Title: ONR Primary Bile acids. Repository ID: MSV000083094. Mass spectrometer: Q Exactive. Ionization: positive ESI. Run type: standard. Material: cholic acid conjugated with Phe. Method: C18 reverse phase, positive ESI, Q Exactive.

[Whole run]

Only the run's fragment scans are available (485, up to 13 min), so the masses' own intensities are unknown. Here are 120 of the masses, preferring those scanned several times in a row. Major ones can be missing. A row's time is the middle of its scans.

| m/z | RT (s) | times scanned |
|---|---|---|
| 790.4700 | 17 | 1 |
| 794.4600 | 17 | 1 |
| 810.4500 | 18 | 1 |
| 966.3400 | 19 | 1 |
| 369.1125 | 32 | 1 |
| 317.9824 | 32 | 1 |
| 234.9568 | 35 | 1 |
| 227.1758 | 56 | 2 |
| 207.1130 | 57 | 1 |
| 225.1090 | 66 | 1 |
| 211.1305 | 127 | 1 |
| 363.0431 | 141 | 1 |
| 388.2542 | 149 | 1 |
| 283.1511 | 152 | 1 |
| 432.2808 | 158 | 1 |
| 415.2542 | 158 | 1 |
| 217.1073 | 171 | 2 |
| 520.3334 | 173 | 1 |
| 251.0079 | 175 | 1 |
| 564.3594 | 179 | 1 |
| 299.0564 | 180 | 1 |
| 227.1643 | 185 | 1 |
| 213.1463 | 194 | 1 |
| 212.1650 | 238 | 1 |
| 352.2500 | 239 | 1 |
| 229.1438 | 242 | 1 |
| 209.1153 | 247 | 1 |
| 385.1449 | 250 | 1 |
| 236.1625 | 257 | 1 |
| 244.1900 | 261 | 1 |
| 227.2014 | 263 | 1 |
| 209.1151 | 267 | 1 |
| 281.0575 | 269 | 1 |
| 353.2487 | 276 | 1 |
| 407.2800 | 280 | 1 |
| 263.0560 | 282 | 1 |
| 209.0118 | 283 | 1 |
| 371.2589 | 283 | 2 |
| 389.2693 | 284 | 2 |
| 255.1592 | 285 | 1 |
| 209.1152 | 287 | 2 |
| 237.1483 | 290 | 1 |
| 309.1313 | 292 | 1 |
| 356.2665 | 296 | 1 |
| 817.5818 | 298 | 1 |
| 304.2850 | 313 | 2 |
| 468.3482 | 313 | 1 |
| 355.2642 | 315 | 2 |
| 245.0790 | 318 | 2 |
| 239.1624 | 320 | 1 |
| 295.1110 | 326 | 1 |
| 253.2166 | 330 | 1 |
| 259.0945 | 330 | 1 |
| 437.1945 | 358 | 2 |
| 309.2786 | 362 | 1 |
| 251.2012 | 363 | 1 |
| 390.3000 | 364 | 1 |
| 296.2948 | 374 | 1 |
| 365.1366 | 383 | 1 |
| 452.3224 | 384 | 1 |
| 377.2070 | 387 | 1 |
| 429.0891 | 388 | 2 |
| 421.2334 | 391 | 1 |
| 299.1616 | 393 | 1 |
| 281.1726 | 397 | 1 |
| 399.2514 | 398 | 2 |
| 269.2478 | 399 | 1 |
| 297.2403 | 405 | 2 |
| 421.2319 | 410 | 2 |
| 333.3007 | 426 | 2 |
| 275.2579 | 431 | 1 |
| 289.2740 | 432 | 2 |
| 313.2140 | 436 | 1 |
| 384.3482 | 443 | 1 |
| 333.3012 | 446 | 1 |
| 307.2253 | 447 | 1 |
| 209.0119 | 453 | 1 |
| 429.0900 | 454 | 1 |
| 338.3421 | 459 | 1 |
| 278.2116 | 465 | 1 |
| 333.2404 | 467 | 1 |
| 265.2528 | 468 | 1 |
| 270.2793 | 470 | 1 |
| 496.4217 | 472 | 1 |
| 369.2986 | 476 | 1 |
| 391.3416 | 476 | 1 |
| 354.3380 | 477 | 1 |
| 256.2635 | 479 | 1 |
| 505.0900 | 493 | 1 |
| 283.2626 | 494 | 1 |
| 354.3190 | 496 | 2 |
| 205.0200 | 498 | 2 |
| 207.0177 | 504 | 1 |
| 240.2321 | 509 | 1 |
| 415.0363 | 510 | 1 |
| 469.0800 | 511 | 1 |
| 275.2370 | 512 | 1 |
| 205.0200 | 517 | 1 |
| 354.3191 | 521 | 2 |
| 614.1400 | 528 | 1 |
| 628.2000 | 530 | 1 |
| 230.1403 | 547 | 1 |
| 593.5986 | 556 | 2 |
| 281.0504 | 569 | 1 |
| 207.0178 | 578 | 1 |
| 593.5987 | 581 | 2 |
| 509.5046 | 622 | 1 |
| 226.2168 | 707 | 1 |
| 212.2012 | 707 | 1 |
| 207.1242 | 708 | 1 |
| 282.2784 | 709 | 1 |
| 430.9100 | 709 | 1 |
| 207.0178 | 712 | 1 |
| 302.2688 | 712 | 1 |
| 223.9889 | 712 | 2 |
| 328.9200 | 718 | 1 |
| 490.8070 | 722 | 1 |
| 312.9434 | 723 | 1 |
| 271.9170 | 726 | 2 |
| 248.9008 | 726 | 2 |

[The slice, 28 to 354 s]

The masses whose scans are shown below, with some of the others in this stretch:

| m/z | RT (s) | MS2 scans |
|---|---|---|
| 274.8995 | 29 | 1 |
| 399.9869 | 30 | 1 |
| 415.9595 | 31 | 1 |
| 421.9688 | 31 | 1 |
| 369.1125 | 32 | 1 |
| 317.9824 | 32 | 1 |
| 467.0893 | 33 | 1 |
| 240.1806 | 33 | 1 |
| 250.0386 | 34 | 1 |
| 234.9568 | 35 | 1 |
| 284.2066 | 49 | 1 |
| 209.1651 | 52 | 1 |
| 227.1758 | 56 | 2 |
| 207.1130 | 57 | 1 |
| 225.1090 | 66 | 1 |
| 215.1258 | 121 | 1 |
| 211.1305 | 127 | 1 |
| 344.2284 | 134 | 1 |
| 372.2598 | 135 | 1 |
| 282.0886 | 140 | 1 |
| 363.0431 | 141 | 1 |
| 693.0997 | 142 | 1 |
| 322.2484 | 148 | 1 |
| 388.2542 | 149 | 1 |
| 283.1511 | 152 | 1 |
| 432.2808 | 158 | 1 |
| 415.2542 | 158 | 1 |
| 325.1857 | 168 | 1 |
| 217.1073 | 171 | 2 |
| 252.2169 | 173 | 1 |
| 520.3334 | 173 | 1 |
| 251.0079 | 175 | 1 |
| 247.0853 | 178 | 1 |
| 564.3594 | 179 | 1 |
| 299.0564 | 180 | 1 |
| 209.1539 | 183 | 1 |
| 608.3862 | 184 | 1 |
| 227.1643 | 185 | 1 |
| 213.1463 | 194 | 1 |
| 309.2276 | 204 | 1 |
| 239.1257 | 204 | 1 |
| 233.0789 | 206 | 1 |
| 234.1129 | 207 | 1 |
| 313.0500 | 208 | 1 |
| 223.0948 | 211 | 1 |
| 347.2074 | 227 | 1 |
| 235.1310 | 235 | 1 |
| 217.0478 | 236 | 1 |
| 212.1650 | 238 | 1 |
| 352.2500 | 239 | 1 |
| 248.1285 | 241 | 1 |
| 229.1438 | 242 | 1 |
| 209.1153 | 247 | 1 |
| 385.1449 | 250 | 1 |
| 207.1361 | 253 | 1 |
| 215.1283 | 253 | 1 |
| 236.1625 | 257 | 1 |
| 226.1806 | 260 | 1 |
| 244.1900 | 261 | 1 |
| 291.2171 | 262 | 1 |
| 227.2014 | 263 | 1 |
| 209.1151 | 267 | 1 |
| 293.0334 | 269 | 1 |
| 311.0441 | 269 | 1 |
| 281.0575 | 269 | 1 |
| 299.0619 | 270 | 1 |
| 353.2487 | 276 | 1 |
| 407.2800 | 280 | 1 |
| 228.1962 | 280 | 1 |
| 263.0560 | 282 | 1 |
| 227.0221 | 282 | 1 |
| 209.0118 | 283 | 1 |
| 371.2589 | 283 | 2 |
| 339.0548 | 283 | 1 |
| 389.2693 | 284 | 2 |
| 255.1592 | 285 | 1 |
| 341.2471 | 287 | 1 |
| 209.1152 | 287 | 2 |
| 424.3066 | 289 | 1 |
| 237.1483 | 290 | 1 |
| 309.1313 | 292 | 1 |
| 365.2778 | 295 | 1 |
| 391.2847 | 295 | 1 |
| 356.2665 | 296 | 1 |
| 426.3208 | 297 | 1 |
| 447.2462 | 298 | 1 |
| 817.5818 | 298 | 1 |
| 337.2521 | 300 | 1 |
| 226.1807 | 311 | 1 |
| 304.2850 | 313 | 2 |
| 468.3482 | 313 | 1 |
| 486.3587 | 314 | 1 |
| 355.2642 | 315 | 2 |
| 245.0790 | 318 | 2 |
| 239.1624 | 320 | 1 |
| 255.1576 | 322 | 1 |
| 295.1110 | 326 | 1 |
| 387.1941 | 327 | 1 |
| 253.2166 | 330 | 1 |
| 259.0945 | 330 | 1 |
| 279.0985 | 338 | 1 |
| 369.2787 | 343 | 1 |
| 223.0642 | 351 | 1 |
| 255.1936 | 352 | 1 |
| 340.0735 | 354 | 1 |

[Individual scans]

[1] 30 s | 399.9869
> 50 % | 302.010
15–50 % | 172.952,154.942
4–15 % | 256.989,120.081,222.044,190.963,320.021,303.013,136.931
Losses from the precursor: H3PO4 to 302.010. By mass alone: 120.081 C8H10N+.

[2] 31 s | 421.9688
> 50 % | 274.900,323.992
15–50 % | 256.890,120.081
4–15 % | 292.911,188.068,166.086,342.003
Losses from the precursor: H3PO4 to 323.992. By mass alone: 120.081 C8H10N+. Possible markers: 120.081 (phenylalanine immonium).

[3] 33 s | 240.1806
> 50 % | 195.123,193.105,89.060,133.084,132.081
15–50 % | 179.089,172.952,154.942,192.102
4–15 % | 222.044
Tentative composition C10H26NO5+. This spectrum alone may not be enough to confirm it. Some main peaks are unassigned, so the spectrum may be mixed.

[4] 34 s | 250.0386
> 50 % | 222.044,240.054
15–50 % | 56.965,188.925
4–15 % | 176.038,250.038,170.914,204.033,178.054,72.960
Reads as calcium adduct ion (CaC10H12NO4+). (p = 0.94)

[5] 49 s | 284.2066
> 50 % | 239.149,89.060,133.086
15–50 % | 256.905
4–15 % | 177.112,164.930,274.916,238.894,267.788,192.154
Tentatively 3,6,9,12,15-Pentaoxaheptadecan-1-ol, CCOCCOCCOCCOCCOCCO (C12H26O6, [M+NH4]+). (p = 0.52). Likely class: Organooxygen compounds.
Peak formulas, by exact mass: 89.060 = C4H9O2+ | 133.086 = C6H13O3+ | 239.149 = C10H23O6+
Chance of each structure for C12H26O6 [M+NH4]+: 3,6,9,12,15-Pentaoxaheptadecan-1-ol, CCOCCOCCOCCOCCOCCO (52%) | something else (48%)

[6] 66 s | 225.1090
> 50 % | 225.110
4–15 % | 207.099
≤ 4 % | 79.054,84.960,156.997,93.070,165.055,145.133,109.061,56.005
Ranked ion formulas (unconfirmed): C10H18NaO4+ 0.18. Losses from the precursor: H2O to 207.099.

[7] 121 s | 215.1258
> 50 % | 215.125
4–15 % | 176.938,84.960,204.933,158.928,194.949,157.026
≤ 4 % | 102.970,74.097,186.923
Reads as inorganic or metal-containing ion. (p = 0.80)

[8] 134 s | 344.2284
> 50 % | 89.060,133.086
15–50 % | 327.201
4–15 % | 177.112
Best structure, with high confidence: heptaethylene glycol, OCCOCCOCCOCCOCCOCCOCCO (C14H30O8, [M+NH4]+). (p = 0.95).
Peak formulas, by exact mass: 89.060 = C4H9O2+ from *CCOCCO | 133.086 = C6H13O3+ from *CCOCCOCCO | 177.112 = C8H17O4+ from *CCOCCOCCOCCO | 327.201 = C14H31O8+
Chance of each structure for C14H30O8 [M+NH4]+: heptaethylene glycol, OCCOCCOCCOCCOCCOCCOCCO (95%) | something else (5%)

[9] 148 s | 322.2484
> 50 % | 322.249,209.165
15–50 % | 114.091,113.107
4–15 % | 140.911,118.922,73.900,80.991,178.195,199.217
Ion formula C18H32N3O2+; adduct and structure open. Another ion of the same compound would help confirm this.

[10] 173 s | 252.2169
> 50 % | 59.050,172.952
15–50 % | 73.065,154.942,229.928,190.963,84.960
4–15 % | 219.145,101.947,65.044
Unknown.

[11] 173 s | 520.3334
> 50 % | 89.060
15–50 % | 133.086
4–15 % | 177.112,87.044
C22H46O12, seen as [M+NH4]+. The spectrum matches undecaethylene glycol, C(COCCOCCO)OCCOCCOCCOCCOCCOCCOCCOCCO (MSI level 2).
Peak formulas, by exact mass: 87.044 = C4H7O2+ | 89.060 = C4H9O2+ from *CCOCCO | 133.086 = C6H13O3+ from *CCOCCOCCO | 177.112 = C8H17O4+ from *CCOCCOCCOCCO

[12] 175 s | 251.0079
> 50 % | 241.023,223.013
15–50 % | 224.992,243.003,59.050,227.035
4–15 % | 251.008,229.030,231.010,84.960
Losses from the precursor: CO to 223.013. By mass alone: 59.050 C3H7O+.

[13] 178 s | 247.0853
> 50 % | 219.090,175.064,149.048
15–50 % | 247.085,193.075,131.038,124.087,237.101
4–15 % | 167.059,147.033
Reads as calcium adduct ion (CaC9H19O5+). (p = 0.96)

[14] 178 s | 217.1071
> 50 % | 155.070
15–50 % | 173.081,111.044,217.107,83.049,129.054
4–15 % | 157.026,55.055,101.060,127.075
Tentatively Lactone G (AA-DEG), O=C1CCCCC(=O)OCCOCCO1 (C10H16O5, [M+H]+). (p = 0.62).
Peak formulas, by exact mass: 55.055 = C4H7+ | 83.049 = C5H7O+ | 101.060 = C5H9O2+ | 111.044 = C6H7O2+ | 127.075 = C7H11O2+ | 129.054 = C6H9O3+ | 155.070 = C8H11O3+ | 173.081 = C8H13O4+ | 217.107 = C10H17O5+ (precursor)
Chance of each structure for C10H16O5 [M+H]+: Lactone G (AA-DEG), O=C1CCCCC(=O)OCCOCCO1 (62%) | something else (38%)

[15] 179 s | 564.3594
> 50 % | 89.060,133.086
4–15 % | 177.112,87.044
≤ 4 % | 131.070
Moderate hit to dodecaethylene glycol, OCCOCCOCCOCCOCCOCCOCCOCCOCCOCCOCCOCCO; C24H50O13 as [M+NH4]+. The formula is firmer than the structure.
Peak formulas, by exact mass: 87.044 = C4H7O2+ | 89.060 = C4H9O2+ | 131.070 = C6H11O3+ | 133.086 = C6H13O3+ | 177.112 = C8H17O4+

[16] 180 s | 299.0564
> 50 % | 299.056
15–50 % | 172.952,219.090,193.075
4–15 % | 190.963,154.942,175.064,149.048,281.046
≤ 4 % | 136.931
Losses from the precursor: H2O to 281.046, HPO3 to 219.090.

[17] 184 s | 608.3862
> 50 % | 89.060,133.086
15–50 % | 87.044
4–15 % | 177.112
Best structure, with high confidence: HO-PEG13-OH, OCCOCCOCCOCCOCCOCCOCCOCCOCCOCCOCCOCCOCCO (C26H54O14, [M+NH4]+). (p = 0.95).
Peak formulas, by exact mass: 87.044 = C4H7O2+ | 89.060 = C4H9O2+ from *CCOCCO | 133.086 = C6H13O3+ from *CCOCCOCCO | 177.112 = C8H17O4+ from *CCOCCOCCOCCO
Chance of each structure for C26H54O14 [M+NH4]+: HO-PEG13-OH, OCCOCCOCCOCCOCCOCCOCCOCCOCCOCCOCCOCCOCCO (95%) | something else (5%)

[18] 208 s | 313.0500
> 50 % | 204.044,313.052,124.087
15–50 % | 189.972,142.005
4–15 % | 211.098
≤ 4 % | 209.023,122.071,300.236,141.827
Tentatively Cc1cc(C)nc(NS(=O)(=O)c2ccc(N)c(Cl)c2)n1 (C12H13ClN4O2S, [M+H]+). (p = 0.53). Likely class: Benzene and substituted derivatives.
Peak formulas, by exact mass: 124.087 = C6H10N3+ | 142.005 = C6H5ClNO+ | 189.972 = C6H5ClNO2S+ | 204.044 = C11H9ClN2+• | 211.098 = C12H11N4+ | 313.052 = C12H14ClN4O2S+ (precursor)
Chance of each structure for C12H13ClN4O2S [M+H]+: Cc1cc(C)nc(NS(=O)(=O)c2ccc(N)c(Cl)c2)n1 (53%) | Cc1cc(C)nc(NS(=O)(=O)c2ccc(N)cc2Cl)n1 (16%) | Cc1cc(C)nc(NS(=O)(=O)c2ccc(NCl)cc2)n1 (4%) | something else (27%)

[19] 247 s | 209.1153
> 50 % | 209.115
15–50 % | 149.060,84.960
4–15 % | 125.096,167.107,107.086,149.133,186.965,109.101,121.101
Tentative composition C10H18NaO3+. This spectrum alone may not be enough to confirm it.

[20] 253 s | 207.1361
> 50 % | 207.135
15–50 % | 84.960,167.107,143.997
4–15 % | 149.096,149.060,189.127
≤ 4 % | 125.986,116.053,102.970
Unassigned.

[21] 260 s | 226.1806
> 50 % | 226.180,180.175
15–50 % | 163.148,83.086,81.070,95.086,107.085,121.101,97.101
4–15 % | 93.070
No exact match. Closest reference: FA 13:1;O2 ([M+H-H2O]+ 227.1642), shifted by -0.9840 (+HN -O). 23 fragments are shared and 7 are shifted. That gives C13H24NO2+. Suggests O replaced by NH (such as acid to amide). Treat the relationship as a lead only.
Peak formulas, by exact mass: 81.070 = C6H9+ | 83.086 = C6H11+ | 93.070 = C7H9+ | 95.086 = C7H11+ | 97.101 = C7H13+ | 107.085 = C8H11+ | 121.101 = C9H13+ | 163.148 = C12H19+ | 180.175 = C12H22N+ | 226.180 = C13H24NO2+ (precursor)

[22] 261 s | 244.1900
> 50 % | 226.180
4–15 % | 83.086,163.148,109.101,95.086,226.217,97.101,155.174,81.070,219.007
Ion C13H26NO3+, likely [M+H]+ of C13H25NO3; structure open. (p = 0.84).
Peak formulas, by exact mass: 81.070 = C6H9+ | 83.086 = C6H11+ | 95.086 = C7H11+ | 97.101 = C7H13+ | 109.101 = C8H13+ | 163.148 = C12H19+ | 226.180 = C13H24NO2+
Chance of each structure for C13H25NO3 [M+H]+: N-Undecanoylglycine, CCCCCCCCCCC(=O)NCC(=O)O (31%) | something else (69%)

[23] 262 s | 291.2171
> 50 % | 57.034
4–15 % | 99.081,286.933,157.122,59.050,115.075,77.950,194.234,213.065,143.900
Ranked ion formulas (unconfirmed): C15H31O5+ 0.39. By mass alone: 59.050 C3H7O+, 57.034 C3H5O+.

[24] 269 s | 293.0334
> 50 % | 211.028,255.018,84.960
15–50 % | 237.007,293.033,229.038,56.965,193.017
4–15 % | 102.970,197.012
Reads as calcium adduct ion (CaC12H13O6+). (p = 0.81)

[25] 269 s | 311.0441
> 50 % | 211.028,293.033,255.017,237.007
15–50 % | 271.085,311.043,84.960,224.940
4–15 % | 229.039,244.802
Ranked ion formulas (unconfirmed): C12H12N2O6P+ 0.27; C11H17ClO6P+ 0.08. Losses from the precursor: H2O to 293.033.

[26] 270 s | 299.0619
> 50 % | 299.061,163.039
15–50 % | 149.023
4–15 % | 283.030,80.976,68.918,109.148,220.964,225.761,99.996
Tentative composition C12H16N2O3PS+.

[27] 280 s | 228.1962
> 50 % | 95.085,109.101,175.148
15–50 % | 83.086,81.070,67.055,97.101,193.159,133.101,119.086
Ion formula C13H26NO2+; adduct and structure open. (p = 1.00). Likely class: Fatty Acyls.
Peak formulas, by exact mass: 67.055 = C5H7+ | 81.070 = C6H9+ | 83.086 = C6H11+ | 95.085 = C7H11+ | 97.101 = C7H13+ | 109.101 = C8H13+ | 119.086 = C9H11+ | 133.101 = C10H13+ | 175.148 = C13H19+ | 193.159 = C13H21O+

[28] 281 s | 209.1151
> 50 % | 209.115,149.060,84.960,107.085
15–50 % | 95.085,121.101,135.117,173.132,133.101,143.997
Tentative composition C10H18NaO3+. This spectrum alone may not be enough to confirm it.

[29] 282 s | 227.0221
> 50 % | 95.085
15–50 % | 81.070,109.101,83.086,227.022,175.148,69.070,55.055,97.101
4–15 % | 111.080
By mass alone: 69.070 C5H9+, 55.055 C4H7+.

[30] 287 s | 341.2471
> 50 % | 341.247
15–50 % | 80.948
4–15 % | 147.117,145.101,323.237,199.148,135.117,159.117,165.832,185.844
Tentative composition C23H33O2+.

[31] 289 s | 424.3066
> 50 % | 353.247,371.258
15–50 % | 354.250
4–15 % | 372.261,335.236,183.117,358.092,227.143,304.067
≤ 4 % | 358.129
Tentatively 7-Ketodeoxycholic acid, CC(CCC(=O)O)C1CCC2C3C(=O)CC4CC(O)CCC4(C)C3CC(O)C12C (C24H38O5, [M+NH4]+). (p = 0.54).
Peak formulas, by exact mass: 183.117 = C14H15+ | 227.143 = C16H19O+ | 335.236 = C24H31O+ | 353.247 = C24H33O2+ | 371.258 = C24H35O3+
Chance of each structure for C24H38O5 [M+NH4]+: 7-Ketodeoxycholic acid, CC(CCC(=O)O)C1CCC2C3C(=O)CC4CC(O)CCC4(C)C3CC(O)C12C (54%) | CC(CCC(=O)O)C1CCC2C3C(O)CC4CC(O)CCC4(C)C3C(=O)CC12C (4%) | something else (42%)

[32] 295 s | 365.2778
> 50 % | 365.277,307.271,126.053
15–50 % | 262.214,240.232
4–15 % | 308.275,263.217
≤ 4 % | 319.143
[M+Na]+ of C19H38N2O3: Lauramidopropyl betaine, CCCCCCCCCCCC(=O)NCCC[N+](C)(C)CC(=O)[O-], or an isomer much like it. (p = 0.93).
Peak formulas, by exact mass: 126.053 = C4H9NNaO2+ | 240.232 = C15H30NO+ | 262.214 = C15H29NNaO+ | 307.271 = C17H36N2NaO+ | 365.277 = C19H38N2NaO3+ (precursor)

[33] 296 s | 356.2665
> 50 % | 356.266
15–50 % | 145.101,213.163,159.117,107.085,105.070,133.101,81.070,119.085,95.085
By mass alone: 159.117 C12H15+, 145.101 C11H13+, 133.101 C10H13+, 119.085 C9H11+, 107.085 C8H11+, 105.070 C8H9+, 95.085 C7H11+, 81.070 C6H9+.

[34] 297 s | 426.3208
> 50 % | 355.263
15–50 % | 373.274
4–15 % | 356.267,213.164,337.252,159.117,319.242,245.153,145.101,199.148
cholic acid, C24H40O5, [M+NH4]+, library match (level 2). SMILES CC(CCC(=O)O)C1CCC2C3C(O)CC4CC(O)CCC4(C)C3CC(O)C12C.
Peak formulas, by exact mass: 145.101 = C11H13+ | 159.117 = C12H15+ | 199.148 = C15H19+ | 213.164 = C16H21+ | 337.252 = C24H33O+ | 355.263 = C24H35O2+ | 373.274 = C24H37O3+

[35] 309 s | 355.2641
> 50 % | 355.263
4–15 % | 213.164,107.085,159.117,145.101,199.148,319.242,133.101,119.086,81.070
Ion formula C24H35O2+; adduct and structure open. (p = 1.00).
Peak formulas, by exact mass: 81.070 = C6H9+ | 107.085 = C8H11+ | 119.086 = C9H11+ | 133.101 = C10H13+ | 145.101 = C11H13+ | 159.117 = C12H15+ | 199.148 = C15H19+ | 213.164 = C16H21+ | 319.242 = C24H31+ | 355.263 = C24H35O2+ (precursor)

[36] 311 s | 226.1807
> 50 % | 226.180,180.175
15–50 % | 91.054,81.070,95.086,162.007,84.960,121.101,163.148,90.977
Ion formula C13H24NO2+; adduct and structure open. (p = 1.00).
Peak formulas, by exact mass: 81.070 = C6H9+ | 91.054 = C7H7+ | 95.086 = C7H11+ | 121.101 = C9H13+ | 163.148 = C12H19+ | 180.175 = C12H22N+ | 226.180 = C13H24NO2+ (precursor)
Chance of each structure: 13-amino-13-oxotridecanoic acid, NC(=O)CCCCCCCCCCCC(=O)O as [M+H-H2O]+ (in silico) (7%) | 12-cyanododecanoic acid, N#CCCCCCCCCCCCC(=O)O as [M+H]+ (4%) | something else (89%)

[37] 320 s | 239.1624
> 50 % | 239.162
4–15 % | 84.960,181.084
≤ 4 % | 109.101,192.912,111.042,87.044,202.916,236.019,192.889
By mass alone: 109.101 C8H13+, 87.044 C4H7O2+.

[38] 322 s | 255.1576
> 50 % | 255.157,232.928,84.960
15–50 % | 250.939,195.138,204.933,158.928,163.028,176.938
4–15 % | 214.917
Reads as inorganic or metal-containing ion. (p = 0.80)

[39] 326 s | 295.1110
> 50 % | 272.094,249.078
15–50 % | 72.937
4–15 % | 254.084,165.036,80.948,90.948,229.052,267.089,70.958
Reads as iron adduct ion (FeC13H23N2O2+). (p = 0.70)

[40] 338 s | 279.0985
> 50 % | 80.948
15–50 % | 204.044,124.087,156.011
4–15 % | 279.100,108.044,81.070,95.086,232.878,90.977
By mass alone: 95.086 C7H11+, 81.070 C6H9+.

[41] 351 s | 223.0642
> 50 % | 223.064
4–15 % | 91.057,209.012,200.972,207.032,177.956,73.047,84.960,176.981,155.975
Not annotated.

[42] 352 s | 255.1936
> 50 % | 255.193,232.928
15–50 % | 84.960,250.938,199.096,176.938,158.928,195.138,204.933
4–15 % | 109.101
By mass alone: 109.101 C8H13+.

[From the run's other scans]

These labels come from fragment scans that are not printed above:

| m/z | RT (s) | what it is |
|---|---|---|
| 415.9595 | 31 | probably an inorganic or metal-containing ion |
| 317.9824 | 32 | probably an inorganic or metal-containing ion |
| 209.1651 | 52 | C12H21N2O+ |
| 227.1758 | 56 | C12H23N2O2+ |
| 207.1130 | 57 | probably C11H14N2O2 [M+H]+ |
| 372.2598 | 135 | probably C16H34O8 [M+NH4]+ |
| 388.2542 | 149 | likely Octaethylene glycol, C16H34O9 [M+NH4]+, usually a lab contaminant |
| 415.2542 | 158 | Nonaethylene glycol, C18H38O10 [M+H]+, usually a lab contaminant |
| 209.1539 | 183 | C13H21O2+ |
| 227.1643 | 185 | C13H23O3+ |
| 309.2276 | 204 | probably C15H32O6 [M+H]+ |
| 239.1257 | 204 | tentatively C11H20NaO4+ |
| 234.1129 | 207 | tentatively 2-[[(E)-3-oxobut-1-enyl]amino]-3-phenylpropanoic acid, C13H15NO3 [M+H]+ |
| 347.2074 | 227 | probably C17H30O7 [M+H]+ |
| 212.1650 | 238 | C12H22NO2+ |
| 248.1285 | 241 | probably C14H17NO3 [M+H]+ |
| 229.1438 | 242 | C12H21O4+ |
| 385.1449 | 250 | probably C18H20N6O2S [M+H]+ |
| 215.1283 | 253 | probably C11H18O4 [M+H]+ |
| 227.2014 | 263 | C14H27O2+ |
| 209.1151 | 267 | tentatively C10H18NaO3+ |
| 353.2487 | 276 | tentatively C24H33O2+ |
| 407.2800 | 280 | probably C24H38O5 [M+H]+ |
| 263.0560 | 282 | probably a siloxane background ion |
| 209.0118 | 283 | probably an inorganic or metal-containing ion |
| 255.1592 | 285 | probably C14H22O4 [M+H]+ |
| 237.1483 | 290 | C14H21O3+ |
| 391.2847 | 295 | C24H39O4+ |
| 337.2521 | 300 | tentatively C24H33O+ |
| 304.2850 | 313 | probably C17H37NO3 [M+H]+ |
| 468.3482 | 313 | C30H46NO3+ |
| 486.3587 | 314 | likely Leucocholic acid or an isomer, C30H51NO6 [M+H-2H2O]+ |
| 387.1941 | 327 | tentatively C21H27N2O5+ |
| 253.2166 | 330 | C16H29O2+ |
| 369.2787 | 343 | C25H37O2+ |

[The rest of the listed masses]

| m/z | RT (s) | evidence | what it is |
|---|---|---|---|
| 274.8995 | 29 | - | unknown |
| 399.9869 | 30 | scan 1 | unknown |
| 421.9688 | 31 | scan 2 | unknown |
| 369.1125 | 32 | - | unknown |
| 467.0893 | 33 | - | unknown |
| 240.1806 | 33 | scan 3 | tentatively C10H26NO5+ (the spectrum may be mixed) |
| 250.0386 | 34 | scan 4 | probably a calcium adduct ion |
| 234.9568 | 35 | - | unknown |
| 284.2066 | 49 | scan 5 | tentatively 3,6,9,12,15-Pentaoxaheptadecan-1-ol, C12H26O6 [M+NH4]+, usually a lab contaminant |
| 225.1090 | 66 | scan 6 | unknown |
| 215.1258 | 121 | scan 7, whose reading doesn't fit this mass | unknown |
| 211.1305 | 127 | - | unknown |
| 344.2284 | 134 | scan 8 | heptaethylene glycol, C14H30O8 [M+NH4]+, usually a lab contaminant |
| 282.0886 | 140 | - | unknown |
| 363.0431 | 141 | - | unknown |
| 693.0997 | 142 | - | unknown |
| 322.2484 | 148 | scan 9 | probably C18H32N3O2+ |
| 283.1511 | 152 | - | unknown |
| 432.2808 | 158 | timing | probably [M+NH4]+ of the molecule that gives 415.2542 (Nonaethylene glycol), usually a lab contaminant |
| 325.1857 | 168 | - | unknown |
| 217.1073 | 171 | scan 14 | tentatively Lactone G (AA-DEG), C10H16O5 [M+H]+, usually a lab contaminant |
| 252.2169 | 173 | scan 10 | unknown |
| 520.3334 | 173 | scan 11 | putatively undecaethylene glycol, C22H46O12 [M+NH4]+, usually a lab contaminant |
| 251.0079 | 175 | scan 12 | unknown |
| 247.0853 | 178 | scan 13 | probably a calcium adduct ion |
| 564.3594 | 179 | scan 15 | tentatively dodecaethylene glycol or an isomer, C24H50O13 [M+NH4]+, usually a lab contaminant |
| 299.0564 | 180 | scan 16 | unknown |
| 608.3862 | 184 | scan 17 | HO-PEG13-OH, C26H54O14 [M+NH4]+, usually a lab contaminant |
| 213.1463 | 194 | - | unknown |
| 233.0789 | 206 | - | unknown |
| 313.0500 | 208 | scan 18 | tentatively Cc1cc(C)nc(NS(=O)(=O)c2ccc(N)c(Cl)c2)n1, C12H13ClN4O2S [M+H]+, often an added standard |
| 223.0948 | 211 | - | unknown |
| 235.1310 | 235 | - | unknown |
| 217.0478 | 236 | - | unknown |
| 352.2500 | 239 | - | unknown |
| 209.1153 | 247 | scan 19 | tentatively C10H18NaO3+ |
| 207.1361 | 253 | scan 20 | unknown |
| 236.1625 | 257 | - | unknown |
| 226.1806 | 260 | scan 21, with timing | probably [M+H-H2O]+ of the molecule that gives 244.1900 (C13H25NO3) |
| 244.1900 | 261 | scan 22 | probably C13H25NO3 [M+H]+ |
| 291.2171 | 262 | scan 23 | unknown |
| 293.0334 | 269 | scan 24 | probably a calcium adduct ion |
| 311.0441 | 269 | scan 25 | unknown |
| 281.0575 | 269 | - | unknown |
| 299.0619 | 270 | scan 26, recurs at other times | tentatively C12H16N2O3PS+ (perhaps background, or a peak's tail) |
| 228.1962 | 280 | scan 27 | C13H26NO2+ |
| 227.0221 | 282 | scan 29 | unknown |
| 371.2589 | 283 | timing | probably [M+H-2H2O]+ of the molecule that gives 407.2800 (C24H38O5) |
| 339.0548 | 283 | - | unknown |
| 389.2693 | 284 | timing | probably [M+H-H2O]+ of the molecule that gives 407.2800 (C24H38O5) |
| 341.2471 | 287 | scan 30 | tentatively C23H33O2+ |
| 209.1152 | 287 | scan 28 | tentatively C10H18NaO3+ |
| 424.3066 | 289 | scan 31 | tentatively 7-Ketodeoxycholic acid, C24H38O5 [M+NH4]+ |
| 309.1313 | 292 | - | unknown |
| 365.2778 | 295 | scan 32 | Lauramidopropyl betaine or an isomer, C19H38N2O3 [M+Na]+, usually a lab contaminant |
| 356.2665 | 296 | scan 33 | unknown |
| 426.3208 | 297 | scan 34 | putatively cholic acid, C24H40O5 [M+NH4]+ |
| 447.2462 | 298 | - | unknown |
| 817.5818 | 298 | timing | probably [2M+H]+ of the molecule that gives 426.3208 (putatively cholic acid) |
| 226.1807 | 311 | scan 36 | C13H24NO2+ |
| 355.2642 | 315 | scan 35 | C24H35O2+ |
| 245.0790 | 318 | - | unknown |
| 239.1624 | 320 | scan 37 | unknown |
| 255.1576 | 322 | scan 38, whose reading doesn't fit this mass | unknown |
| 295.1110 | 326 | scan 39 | probably an iron adduct ion |
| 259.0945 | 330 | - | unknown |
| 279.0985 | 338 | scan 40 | unknown |
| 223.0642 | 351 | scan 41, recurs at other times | unknown (perhaps background, or a peak's tail) |
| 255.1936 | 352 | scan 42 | unknown |
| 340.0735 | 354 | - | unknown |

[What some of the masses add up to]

- At 158 s, 2 masses probably come from one molecule, Nonaethylene glycol (C18H38O10), usually a lab contaminant: 415.2542 [M+H]+ and 432.2808 [M+NH4]+.
- At 261 s, 2 masses probably come from one molecule, C13H25NO3: 244.1900 [M+H]+ and 226.1806 [M+H-H2O]+.
- At 280 s, 3 masses probably come from one molecule, C24H38O5: 407.2800 [M+H]+, 389.2693 [M+H-H2O]+ and 371.2589 [M+H-2H2O]+.
- At 297 s, 2 masses probably come from one molecule, putatively cholic acid (C24H40O5): 426.3208 [M+NH4]+ and 817.5818 [2M+H]+.